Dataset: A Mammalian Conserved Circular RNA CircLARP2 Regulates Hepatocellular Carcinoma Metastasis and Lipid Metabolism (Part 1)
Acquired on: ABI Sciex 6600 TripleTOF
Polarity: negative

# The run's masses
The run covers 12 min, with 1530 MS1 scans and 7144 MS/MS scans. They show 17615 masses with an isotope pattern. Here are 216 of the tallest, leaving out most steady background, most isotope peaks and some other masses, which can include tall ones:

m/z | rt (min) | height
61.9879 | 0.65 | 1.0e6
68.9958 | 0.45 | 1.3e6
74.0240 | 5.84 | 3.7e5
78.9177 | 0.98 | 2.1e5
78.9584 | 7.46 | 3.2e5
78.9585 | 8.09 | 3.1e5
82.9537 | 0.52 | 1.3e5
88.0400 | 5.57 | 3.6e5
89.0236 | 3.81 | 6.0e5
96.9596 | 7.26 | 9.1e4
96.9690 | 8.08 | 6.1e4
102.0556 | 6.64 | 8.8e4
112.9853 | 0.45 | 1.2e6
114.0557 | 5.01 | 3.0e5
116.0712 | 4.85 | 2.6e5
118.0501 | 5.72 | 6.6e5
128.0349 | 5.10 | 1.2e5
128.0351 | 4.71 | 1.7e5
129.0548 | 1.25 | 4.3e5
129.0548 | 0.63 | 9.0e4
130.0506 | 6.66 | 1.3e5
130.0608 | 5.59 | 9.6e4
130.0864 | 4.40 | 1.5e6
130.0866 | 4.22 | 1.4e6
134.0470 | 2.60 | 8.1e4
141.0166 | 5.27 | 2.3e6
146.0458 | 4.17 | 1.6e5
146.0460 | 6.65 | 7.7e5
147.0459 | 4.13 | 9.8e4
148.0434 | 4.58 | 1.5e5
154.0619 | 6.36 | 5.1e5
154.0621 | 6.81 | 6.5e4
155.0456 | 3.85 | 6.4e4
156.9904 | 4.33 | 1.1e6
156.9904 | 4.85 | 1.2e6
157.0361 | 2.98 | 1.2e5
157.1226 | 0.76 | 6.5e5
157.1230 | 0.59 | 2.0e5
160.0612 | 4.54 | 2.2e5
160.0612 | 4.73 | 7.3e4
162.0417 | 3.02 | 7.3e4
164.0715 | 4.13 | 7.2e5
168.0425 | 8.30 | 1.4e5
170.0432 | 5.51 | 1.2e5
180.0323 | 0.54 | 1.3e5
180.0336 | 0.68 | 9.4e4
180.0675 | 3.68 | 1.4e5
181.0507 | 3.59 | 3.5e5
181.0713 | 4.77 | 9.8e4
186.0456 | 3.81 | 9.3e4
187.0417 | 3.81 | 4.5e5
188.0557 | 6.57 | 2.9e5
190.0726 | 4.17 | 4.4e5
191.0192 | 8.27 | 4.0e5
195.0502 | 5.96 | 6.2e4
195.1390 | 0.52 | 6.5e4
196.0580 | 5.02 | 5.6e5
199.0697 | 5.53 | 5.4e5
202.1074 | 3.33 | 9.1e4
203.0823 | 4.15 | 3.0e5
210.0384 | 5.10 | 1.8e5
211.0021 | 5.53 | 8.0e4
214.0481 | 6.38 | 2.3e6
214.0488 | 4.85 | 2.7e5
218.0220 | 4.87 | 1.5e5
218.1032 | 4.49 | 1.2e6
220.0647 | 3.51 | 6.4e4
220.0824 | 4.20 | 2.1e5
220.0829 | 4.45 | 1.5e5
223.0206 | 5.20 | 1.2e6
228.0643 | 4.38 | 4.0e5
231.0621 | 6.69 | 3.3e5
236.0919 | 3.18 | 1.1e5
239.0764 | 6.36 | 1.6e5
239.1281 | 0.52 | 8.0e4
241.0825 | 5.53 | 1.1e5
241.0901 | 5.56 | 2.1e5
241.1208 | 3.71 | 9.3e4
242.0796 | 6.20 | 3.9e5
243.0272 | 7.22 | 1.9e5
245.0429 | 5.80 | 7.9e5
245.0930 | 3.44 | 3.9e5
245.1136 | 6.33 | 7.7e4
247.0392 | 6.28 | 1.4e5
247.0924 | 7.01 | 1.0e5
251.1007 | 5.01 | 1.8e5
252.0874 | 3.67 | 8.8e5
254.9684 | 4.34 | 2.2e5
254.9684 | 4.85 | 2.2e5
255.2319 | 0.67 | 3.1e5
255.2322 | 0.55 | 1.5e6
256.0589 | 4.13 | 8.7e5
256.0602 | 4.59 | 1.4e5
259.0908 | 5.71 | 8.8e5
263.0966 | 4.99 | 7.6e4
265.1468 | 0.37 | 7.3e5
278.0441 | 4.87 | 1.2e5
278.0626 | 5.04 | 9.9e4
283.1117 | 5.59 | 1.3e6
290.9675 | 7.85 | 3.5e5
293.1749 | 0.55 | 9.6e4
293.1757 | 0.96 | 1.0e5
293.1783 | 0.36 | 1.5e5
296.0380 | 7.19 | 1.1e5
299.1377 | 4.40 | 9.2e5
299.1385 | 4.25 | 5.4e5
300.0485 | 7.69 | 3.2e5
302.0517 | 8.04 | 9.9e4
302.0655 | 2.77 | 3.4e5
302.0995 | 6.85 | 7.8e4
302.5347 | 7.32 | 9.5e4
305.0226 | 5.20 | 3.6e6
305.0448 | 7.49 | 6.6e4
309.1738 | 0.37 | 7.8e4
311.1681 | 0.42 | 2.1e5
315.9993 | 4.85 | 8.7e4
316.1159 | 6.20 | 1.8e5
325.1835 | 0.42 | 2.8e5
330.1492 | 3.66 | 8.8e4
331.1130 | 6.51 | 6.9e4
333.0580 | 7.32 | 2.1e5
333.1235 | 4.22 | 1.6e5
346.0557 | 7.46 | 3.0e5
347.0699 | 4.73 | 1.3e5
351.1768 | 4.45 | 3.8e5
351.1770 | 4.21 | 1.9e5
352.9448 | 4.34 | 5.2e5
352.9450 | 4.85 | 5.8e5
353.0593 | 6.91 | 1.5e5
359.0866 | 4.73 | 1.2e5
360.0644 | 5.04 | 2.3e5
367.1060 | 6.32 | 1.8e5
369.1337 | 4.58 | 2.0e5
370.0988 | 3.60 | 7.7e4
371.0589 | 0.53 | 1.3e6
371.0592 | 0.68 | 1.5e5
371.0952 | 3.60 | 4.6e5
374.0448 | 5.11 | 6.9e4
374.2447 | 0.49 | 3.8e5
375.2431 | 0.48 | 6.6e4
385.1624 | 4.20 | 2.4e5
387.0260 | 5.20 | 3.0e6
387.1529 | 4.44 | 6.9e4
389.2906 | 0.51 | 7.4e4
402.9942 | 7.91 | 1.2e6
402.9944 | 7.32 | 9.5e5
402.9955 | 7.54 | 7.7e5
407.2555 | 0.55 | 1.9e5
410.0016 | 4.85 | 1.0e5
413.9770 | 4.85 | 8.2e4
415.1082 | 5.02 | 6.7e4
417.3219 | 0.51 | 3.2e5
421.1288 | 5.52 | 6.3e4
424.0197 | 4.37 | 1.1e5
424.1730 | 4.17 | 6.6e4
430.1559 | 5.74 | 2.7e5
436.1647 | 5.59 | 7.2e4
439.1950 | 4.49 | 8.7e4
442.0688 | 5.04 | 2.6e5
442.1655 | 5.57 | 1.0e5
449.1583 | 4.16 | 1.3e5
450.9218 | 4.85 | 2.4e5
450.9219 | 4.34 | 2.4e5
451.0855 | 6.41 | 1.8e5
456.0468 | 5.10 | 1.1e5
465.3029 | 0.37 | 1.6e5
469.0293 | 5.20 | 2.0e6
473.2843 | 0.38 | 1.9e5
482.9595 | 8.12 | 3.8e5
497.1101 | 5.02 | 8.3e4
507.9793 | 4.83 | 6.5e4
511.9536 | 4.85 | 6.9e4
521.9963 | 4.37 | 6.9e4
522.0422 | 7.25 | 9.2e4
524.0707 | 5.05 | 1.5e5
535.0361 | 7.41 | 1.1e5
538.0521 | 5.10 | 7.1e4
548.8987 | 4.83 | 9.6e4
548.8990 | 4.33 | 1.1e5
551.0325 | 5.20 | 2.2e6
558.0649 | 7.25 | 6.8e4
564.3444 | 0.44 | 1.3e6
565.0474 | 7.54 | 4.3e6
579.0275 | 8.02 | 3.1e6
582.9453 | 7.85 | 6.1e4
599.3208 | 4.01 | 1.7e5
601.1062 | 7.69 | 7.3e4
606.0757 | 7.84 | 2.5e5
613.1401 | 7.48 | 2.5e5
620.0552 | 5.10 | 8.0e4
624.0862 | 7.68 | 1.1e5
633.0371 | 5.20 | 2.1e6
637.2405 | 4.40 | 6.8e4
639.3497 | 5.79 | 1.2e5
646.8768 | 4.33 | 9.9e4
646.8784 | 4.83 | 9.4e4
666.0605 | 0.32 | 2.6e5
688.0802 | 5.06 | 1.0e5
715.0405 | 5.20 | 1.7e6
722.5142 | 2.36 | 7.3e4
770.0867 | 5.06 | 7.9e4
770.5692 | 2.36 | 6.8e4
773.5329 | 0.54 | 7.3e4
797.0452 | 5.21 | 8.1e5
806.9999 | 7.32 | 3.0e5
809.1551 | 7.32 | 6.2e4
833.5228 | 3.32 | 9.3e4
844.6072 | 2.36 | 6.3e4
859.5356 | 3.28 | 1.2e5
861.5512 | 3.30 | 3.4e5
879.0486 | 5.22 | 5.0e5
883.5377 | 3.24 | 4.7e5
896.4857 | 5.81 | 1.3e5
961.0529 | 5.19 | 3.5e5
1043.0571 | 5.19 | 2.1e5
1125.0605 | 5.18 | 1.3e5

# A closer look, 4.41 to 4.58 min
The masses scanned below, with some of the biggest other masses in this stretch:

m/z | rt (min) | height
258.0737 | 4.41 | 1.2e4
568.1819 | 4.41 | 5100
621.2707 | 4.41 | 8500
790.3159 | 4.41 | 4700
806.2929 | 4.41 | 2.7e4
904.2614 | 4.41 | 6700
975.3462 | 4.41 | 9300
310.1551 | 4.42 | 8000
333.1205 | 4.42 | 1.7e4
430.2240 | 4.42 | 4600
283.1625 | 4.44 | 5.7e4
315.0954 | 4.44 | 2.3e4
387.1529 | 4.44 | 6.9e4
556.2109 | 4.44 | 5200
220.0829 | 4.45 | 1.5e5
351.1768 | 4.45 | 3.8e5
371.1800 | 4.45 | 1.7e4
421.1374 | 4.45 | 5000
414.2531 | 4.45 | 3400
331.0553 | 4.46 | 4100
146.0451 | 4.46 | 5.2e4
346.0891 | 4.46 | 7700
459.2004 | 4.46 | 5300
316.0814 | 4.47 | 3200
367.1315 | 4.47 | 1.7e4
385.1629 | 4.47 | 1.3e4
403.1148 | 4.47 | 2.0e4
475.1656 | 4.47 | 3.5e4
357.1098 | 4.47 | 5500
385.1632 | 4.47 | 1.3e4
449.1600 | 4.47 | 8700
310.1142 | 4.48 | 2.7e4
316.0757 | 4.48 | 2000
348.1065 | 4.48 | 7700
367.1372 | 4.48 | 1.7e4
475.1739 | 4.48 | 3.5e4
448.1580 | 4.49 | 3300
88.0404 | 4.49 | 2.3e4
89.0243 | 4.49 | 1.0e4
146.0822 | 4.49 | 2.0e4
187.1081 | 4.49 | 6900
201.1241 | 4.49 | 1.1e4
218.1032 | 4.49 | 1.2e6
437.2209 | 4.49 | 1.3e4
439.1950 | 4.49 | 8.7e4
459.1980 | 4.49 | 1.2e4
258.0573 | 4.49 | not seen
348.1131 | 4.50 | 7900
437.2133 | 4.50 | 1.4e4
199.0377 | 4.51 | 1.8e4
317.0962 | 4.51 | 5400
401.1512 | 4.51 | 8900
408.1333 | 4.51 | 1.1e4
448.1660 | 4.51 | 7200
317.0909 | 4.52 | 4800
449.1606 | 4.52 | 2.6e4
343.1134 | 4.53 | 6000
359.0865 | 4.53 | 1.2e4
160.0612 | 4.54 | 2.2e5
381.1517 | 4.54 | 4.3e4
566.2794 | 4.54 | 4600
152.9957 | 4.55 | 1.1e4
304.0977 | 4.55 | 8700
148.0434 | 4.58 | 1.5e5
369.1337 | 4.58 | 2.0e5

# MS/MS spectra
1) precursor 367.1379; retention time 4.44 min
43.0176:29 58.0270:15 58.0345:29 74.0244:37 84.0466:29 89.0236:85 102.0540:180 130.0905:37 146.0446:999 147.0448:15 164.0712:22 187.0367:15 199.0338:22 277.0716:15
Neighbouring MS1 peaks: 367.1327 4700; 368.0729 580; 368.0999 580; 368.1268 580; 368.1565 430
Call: Fragments with one fitting formula: 89.0236 C3H5O3-.

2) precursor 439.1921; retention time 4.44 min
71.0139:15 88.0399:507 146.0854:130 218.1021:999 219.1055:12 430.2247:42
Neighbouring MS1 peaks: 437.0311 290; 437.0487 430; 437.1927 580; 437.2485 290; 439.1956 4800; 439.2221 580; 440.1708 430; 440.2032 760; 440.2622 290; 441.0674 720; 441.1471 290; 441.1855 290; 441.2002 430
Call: Fragments with one fitting formula: 88.0399 C3H6NO2-. Candidate ion formulas, none certain: C17H31N2O11- 0.13.

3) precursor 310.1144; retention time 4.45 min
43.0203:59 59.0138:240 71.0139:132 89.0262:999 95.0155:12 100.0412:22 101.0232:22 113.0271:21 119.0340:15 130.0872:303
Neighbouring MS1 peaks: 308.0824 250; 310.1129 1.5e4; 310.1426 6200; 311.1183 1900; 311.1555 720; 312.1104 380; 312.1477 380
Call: Tentative composition C11H20NO9-.
Peaks: 130.0872: C6H12NO2-; 71.0139: C3H3O2-; 59.0138: C2H3O2-

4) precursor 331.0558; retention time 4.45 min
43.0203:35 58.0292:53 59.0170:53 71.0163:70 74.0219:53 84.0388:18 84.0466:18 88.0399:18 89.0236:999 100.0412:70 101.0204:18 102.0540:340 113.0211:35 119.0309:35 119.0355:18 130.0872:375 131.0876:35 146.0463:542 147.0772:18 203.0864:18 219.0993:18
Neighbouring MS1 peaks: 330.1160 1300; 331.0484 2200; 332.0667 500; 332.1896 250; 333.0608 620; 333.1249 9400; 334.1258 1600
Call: Fragments with one fitting formula: 100.0412 C4H6NO2-, 89.0236 C3H5O3-, 58.0292 C2H4NO-. Commonly read as 89.0236 (lactate), though other structures fit.

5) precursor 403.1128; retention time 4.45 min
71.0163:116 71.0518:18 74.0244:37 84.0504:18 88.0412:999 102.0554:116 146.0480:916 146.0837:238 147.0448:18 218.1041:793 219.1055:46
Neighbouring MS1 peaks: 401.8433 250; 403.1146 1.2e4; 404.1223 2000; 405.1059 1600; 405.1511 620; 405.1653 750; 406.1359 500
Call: Fragments with one fitting formula: 102.0554 C4H8NO2-, 88.0412 C3H6NO2-. Candidate ion formulas, none certain: C23H19N2O3S- 0.45; C19H19N2O8- 0.09.

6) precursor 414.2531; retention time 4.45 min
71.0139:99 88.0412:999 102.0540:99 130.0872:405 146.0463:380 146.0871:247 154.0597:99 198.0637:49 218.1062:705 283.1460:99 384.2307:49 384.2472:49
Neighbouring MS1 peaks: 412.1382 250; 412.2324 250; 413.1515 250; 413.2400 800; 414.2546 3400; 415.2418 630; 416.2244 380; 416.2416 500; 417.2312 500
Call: Fragments with one fitting formula: 88.0412 C3H6NO2-, 71.0139 C3H3O2-.

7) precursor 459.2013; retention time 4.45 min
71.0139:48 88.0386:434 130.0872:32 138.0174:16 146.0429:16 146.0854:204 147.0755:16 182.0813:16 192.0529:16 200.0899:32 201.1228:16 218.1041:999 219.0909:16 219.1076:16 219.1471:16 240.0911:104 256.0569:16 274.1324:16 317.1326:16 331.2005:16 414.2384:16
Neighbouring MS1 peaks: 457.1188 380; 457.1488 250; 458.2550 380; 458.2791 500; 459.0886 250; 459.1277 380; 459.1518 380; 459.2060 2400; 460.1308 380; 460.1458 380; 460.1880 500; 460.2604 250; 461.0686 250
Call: Reads as magnesium adduct ion (MgC16H36N2O9Cl-).

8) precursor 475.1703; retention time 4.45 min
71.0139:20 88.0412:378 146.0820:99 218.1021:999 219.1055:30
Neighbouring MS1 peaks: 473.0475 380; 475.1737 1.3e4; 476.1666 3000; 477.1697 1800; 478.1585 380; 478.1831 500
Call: Fragments with one fitting formula: 146.0820 C6H12NO3-, 88.0412 C3H6NO2-.

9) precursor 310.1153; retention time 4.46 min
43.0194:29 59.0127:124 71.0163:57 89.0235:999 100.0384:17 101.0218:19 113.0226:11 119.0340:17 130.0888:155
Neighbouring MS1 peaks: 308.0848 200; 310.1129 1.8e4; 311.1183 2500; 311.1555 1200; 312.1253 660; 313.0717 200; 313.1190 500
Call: Ion C11H20NO9-, likely [M-H]- of C11H21NO9; structure open.
Peaks: 89.0235: C3H5O3-; 59.0127: C2H3O2-

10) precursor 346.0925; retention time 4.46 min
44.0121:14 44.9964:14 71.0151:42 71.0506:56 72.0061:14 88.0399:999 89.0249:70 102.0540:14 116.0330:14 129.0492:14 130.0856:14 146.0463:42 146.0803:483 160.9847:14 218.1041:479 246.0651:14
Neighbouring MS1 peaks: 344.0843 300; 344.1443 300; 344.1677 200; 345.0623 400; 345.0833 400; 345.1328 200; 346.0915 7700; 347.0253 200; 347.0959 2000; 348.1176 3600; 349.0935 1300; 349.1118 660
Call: Appears at about the same time as scan 9, and together they fit one molecule, C11H21NO9, as [M-H]- there and [M+Cl]- here. The ion is then C11H21ClNO9-.
Peaks: 218.1041: C9H16NO5-; 146.0463: C5H8NO4-; 89.0249: C3H5O3-; 88.0399: C3H6NO2-; 71.0506: C4H7O-; 71.0151: C3H3O2-

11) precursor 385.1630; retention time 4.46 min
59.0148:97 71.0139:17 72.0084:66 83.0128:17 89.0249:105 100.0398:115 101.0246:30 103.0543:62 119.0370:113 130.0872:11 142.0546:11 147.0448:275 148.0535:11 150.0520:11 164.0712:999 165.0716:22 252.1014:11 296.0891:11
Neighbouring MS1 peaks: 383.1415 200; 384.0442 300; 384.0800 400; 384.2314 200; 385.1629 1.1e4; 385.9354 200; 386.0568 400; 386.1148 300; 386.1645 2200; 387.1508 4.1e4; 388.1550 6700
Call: Tentative composition C17H25N2O8-.
Peaks: 164.0712: C9H10NO2-; 147.0448: C9H7O2-; 119.0370: C7H5NO-•; 103.0543: C8H7-; 100.0398: C4H6NO2-; 89.0249: C3H5O3-; 72.0084: C2H2NO2-; 59.0148: C2H3O2-

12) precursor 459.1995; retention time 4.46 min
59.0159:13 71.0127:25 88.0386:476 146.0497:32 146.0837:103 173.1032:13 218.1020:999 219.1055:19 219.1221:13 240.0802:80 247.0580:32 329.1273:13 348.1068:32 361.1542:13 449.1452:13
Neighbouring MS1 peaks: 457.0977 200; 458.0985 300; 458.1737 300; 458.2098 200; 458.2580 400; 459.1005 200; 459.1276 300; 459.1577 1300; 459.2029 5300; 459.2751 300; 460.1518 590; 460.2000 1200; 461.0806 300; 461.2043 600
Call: Reads as magnesium adduct ion (MgC16H36N2O9Cl-).

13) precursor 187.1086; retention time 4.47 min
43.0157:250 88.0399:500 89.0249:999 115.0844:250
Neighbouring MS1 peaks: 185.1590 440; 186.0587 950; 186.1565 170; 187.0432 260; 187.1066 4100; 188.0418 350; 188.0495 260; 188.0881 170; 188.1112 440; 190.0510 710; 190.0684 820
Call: Ion C8H15N2O3-, likely [M-H]- of C8H16N2O3; structure open.
Peaks: 89.0249: C3H5O3- (C5H10N2 lost); 88.0399: C3H6NO2- (C5H9NO lost)

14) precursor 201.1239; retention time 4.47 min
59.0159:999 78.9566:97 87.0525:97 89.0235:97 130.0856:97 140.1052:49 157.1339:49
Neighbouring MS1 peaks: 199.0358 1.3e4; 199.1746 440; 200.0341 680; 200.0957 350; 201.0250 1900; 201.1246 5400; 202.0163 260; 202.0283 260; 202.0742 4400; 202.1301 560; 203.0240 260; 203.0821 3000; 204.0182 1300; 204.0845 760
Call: The ion is C9H17N2O3-. This scan alone may not settle the call. Some main peaks are unassigned, so the spectrum may be mixed.

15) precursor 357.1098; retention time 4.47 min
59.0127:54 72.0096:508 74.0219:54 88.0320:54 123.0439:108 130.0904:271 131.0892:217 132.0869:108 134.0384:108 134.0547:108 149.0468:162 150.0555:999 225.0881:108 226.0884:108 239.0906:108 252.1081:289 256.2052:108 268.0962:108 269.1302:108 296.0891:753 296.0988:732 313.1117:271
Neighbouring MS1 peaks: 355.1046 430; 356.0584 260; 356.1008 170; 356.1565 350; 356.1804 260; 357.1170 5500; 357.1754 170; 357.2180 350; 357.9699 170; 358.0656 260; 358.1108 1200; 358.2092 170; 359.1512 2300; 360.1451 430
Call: Tentative composition C18H17N2O6-.

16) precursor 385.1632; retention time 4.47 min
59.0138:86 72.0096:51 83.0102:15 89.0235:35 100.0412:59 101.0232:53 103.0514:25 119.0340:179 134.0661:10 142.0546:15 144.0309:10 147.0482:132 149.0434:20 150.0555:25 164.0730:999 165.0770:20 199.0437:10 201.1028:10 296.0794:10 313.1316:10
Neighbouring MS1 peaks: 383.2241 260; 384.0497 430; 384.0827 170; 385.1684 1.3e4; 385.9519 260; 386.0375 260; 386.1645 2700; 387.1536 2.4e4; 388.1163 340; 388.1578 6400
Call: Tentative composition C17H25N2O8-.

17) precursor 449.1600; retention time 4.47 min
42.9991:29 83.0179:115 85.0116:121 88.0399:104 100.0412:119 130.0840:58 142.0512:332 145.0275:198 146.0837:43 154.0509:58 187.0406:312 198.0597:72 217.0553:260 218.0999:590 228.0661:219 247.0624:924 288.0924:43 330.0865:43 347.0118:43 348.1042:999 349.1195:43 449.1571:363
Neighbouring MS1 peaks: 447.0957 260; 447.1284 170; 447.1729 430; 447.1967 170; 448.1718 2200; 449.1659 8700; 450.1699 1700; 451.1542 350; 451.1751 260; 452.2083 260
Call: Fragments with one fitting formula: 142.0512 C6H8NO3-, 100.0412 C4H6NO2-, 88.0399 C3H6NO2-.

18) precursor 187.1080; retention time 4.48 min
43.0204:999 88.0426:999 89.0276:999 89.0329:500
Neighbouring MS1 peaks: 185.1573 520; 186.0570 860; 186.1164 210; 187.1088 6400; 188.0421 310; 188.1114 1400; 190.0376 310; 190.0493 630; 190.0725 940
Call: The ion is C8H15N2O3-. This scan alone may not settle the call.

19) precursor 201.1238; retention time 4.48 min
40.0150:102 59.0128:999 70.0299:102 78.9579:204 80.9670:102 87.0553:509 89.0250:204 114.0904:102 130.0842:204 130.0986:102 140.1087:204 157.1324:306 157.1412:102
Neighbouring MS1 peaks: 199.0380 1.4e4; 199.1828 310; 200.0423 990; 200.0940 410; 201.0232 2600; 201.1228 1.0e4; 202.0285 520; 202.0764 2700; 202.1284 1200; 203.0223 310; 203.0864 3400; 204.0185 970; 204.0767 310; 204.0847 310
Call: The ion is C9H17N2O3-.
Peaks: 140.1087: C8H14NO- (CH3NO2 lost); 89.0250: C3H5O3-; 87.0553: C3H7N2O-; 70.0299: C3H4NO-; 59.0128: C2H3O2-

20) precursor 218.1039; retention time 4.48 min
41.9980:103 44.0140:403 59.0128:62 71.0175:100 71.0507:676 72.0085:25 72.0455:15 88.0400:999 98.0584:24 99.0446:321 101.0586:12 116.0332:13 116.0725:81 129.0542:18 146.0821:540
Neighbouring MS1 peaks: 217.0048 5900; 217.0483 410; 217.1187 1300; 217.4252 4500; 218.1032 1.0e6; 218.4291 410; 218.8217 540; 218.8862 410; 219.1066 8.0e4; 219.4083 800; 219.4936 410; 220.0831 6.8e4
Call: [M-H]- of pantothenic acid (C9H17NO5); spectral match. CC(C)(CO)C(O)C(=O)NCCC(=O)O.
Peaks: 146.0821: C6H12NO3- (piece *NC(=O)C(O)C(C)(C)CO); 116.0725: C5H10NO2-; 99.0446: C5H7O2-; 88.0400: C3H6NO2-; 72.0455: C3H6NO-; 72.0085: C2H2NO2-; 71.0507: C4H7O- (piece *C(C)(C)CO); 59.0128: C2H3O2- acetate or sugar cross-ring ion; 44.0140: CH2NO-; 41.9980: CNO- cyanate

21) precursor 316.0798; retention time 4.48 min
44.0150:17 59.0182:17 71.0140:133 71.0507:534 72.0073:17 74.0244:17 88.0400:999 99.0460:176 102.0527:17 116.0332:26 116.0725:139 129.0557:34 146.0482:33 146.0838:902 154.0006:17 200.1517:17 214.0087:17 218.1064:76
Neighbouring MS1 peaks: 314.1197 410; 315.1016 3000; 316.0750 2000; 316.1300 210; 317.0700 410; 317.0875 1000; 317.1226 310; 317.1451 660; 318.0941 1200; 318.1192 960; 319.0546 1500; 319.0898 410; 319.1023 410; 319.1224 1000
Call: Tentative composition C10H19ClNO8-. Another ion of the same compound would help confirm this.
Peaks: 116.0725: C5H10NO2-; 99.0460: C5H7O2-; 88.0400: C3H6NO2-; 71.0507: C4H7O-; 71.0140: C3H3O2-

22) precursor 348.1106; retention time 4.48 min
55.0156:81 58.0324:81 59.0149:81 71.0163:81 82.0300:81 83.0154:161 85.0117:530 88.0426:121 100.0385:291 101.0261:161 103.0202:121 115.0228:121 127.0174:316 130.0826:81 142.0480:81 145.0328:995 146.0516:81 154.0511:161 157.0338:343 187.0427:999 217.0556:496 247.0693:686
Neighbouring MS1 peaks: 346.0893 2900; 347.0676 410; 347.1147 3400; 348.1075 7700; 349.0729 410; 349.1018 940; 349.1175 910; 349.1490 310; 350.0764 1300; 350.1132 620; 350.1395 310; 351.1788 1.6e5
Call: Mass differences fit C8H13NO5 to 145.0328. Fragments with one fitting formula: 82.0300 C4H4NO-, 59.0149 C2H3O2-.

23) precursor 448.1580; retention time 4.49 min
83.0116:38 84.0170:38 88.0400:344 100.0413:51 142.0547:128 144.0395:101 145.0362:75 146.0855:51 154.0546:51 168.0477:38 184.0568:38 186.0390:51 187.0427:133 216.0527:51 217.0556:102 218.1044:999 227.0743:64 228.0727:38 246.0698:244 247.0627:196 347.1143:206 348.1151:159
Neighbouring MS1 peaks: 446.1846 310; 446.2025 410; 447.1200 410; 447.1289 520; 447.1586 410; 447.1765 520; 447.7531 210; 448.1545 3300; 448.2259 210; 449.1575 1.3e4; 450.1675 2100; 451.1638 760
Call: Fragments with one fitting formula: 100.0413 C4H6NO2-, 88.0400 C3H6NO2-.

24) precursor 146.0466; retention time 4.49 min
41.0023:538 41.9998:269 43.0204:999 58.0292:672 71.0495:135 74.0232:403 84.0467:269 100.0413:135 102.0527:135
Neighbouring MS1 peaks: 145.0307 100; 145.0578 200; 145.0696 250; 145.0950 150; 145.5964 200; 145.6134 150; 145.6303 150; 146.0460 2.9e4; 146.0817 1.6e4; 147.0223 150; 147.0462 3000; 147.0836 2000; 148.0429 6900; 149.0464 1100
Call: The ion is C5H8NO4-. Possibly formed in the source.

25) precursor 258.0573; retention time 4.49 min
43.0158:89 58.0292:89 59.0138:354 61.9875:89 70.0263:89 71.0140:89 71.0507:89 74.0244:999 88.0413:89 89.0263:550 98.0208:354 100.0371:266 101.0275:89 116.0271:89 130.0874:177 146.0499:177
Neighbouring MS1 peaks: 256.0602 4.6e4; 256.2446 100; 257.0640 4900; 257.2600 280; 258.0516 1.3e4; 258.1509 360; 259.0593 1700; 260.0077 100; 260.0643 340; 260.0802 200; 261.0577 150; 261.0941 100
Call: Tentative composition C8H15ClNO6-. Class: Organooxygen compounds. What was isolated is the M+2 isotope of that ion.

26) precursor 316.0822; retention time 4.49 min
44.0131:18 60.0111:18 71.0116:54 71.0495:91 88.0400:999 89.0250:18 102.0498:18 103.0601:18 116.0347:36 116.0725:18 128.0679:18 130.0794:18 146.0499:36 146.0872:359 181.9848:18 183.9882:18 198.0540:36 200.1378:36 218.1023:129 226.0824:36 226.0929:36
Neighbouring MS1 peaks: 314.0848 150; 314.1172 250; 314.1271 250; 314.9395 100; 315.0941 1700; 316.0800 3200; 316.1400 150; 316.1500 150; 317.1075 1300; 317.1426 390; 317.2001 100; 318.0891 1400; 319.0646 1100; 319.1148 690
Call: Fragments with one fitting formula: 88.0400 C3H6NO2-. Candidate ion formulas, none certain: C9H19NO9P- 0.08.

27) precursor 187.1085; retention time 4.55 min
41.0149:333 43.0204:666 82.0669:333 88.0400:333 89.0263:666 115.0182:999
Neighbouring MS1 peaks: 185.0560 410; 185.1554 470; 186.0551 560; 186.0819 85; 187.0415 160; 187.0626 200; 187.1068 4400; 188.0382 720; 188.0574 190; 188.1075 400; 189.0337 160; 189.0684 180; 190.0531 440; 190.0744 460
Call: Tentative composition C8H15N2O3-.

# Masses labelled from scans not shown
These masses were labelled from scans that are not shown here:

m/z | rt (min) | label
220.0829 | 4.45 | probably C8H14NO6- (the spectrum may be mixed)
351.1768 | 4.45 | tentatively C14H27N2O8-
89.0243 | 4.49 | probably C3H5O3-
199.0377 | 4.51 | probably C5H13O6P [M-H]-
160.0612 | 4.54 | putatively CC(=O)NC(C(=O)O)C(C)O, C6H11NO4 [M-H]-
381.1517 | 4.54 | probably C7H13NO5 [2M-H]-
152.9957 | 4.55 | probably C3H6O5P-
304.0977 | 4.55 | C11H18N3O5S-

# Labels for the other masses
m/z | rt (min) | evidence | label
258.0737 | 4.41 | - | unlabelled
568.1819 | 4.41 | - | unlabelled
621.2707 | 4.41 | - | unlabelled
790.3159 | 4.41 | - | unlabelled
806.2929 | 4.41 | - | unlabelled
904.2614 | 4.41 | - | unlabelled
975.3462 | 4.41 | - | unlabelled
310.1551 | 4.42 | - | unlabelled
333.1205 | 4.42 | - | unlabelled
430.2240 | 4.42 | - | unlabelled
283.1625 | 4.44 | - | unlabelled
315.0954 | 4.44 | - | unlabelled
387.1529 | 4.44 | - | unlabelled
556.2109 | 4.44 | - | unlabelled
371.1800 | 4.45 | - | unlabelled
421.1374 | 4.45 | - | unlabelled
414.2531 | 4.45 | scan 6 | unlabelled
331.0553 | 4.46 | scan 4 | unlabelled
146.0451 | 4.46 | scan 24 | probably C5H8NO4-
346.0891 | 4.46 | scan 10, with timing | probably [M+Cl]- of the molecule that gives 310.1142 (C11H21NO9)
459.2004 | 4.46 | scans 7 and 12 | probably a magnesium adduct ion
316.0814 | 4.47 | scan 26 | unlabelled
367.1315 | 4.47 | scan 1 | unlabelled
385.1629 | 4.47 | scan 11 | tentatively C17H25N2O8-
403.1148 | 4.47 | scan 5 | unlabelled
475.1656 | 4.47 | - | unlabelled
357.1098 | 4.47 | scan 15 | tentatively C18H17N2O6-
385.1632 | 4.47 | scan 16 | tentatively C17H25N2O8-
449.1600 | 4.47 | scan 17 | unlabelled
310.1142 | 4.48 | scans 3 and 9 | probably C11H21NO9 [M-H]-
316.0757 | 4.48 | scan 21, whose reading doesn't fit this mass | unlabelled
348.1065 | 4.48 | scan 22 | unlabelled
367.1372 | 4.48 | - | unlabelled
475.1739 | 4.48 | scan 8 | unlabelled
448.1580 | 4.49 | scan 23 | unlabelled
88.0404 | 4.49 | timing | probably an in-source fragment of the molecule that gives 218.1032 (putatively pantothenic acid)
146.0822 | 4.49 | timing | probably an in-source fragment of the molecule that gives 218.1032 (putatively pantothenic acid)
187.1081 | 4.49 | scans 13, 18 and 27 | probably C8H16N2O3 [M-H]-
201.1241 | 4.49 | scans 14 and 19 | probably C9H17N2O3- (the spectrum may be mixed)
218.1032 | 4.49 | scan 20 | putatively pantothenic acid, C9H17NO5 [M-H]-
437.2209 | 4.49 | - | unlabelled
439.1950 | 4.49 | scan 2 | unlabelled
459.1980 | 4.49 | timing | probably [2M+Na-2H]- of the molecule that gives 218.1032 (putatively pantothenic acid)
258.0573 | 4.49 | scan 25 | perhaps an isotope peak of C8H15ClNO6- (not in the survey scan, so doubtful)
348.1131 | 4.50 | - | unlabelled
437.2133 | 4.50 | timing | probably [2M-H]- of the molecule that gives 218.1032 (putatively pantothenic acid)
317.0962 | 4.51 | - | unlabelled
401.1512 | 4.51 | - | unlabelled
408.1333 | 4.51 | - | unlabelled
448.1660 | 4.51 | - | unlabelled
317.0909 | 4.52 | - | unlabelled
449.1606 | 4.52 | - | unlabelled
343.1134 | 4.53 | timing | probably [2M+Na-2H]- of the molecule that gives 160.0612 (putatively CC(=O)NC(C(=O)O)C(C)O)
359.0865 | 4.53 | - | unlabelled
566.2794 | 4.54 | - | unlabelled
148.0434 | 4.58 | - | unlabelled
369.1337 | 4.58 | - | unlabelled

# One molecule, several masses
- At 4.48 min, 2 masses probably come from one molecule, C11H21NO9: 310.1142 [M-H]- and 346.0891 [M+Cl]-.
- At 4.49 min, 5 masses probably come from one molecule, putatively pantothenic acid (C9H17NO5): 218.1032 [M-H]-, 437.2133 [2M-H]-, 459.1980 [2M+Na-2H]-, 88.0404 fragment and 146.0822 fragment.
- At 4.54 min, 2 masses probably come from one molecule, putatively CC(=O)NC(C(=O)O)C(C)O (C6H11NO4): 160.0612 [M-H]- and 343.1134 [2M+Na-2H]-.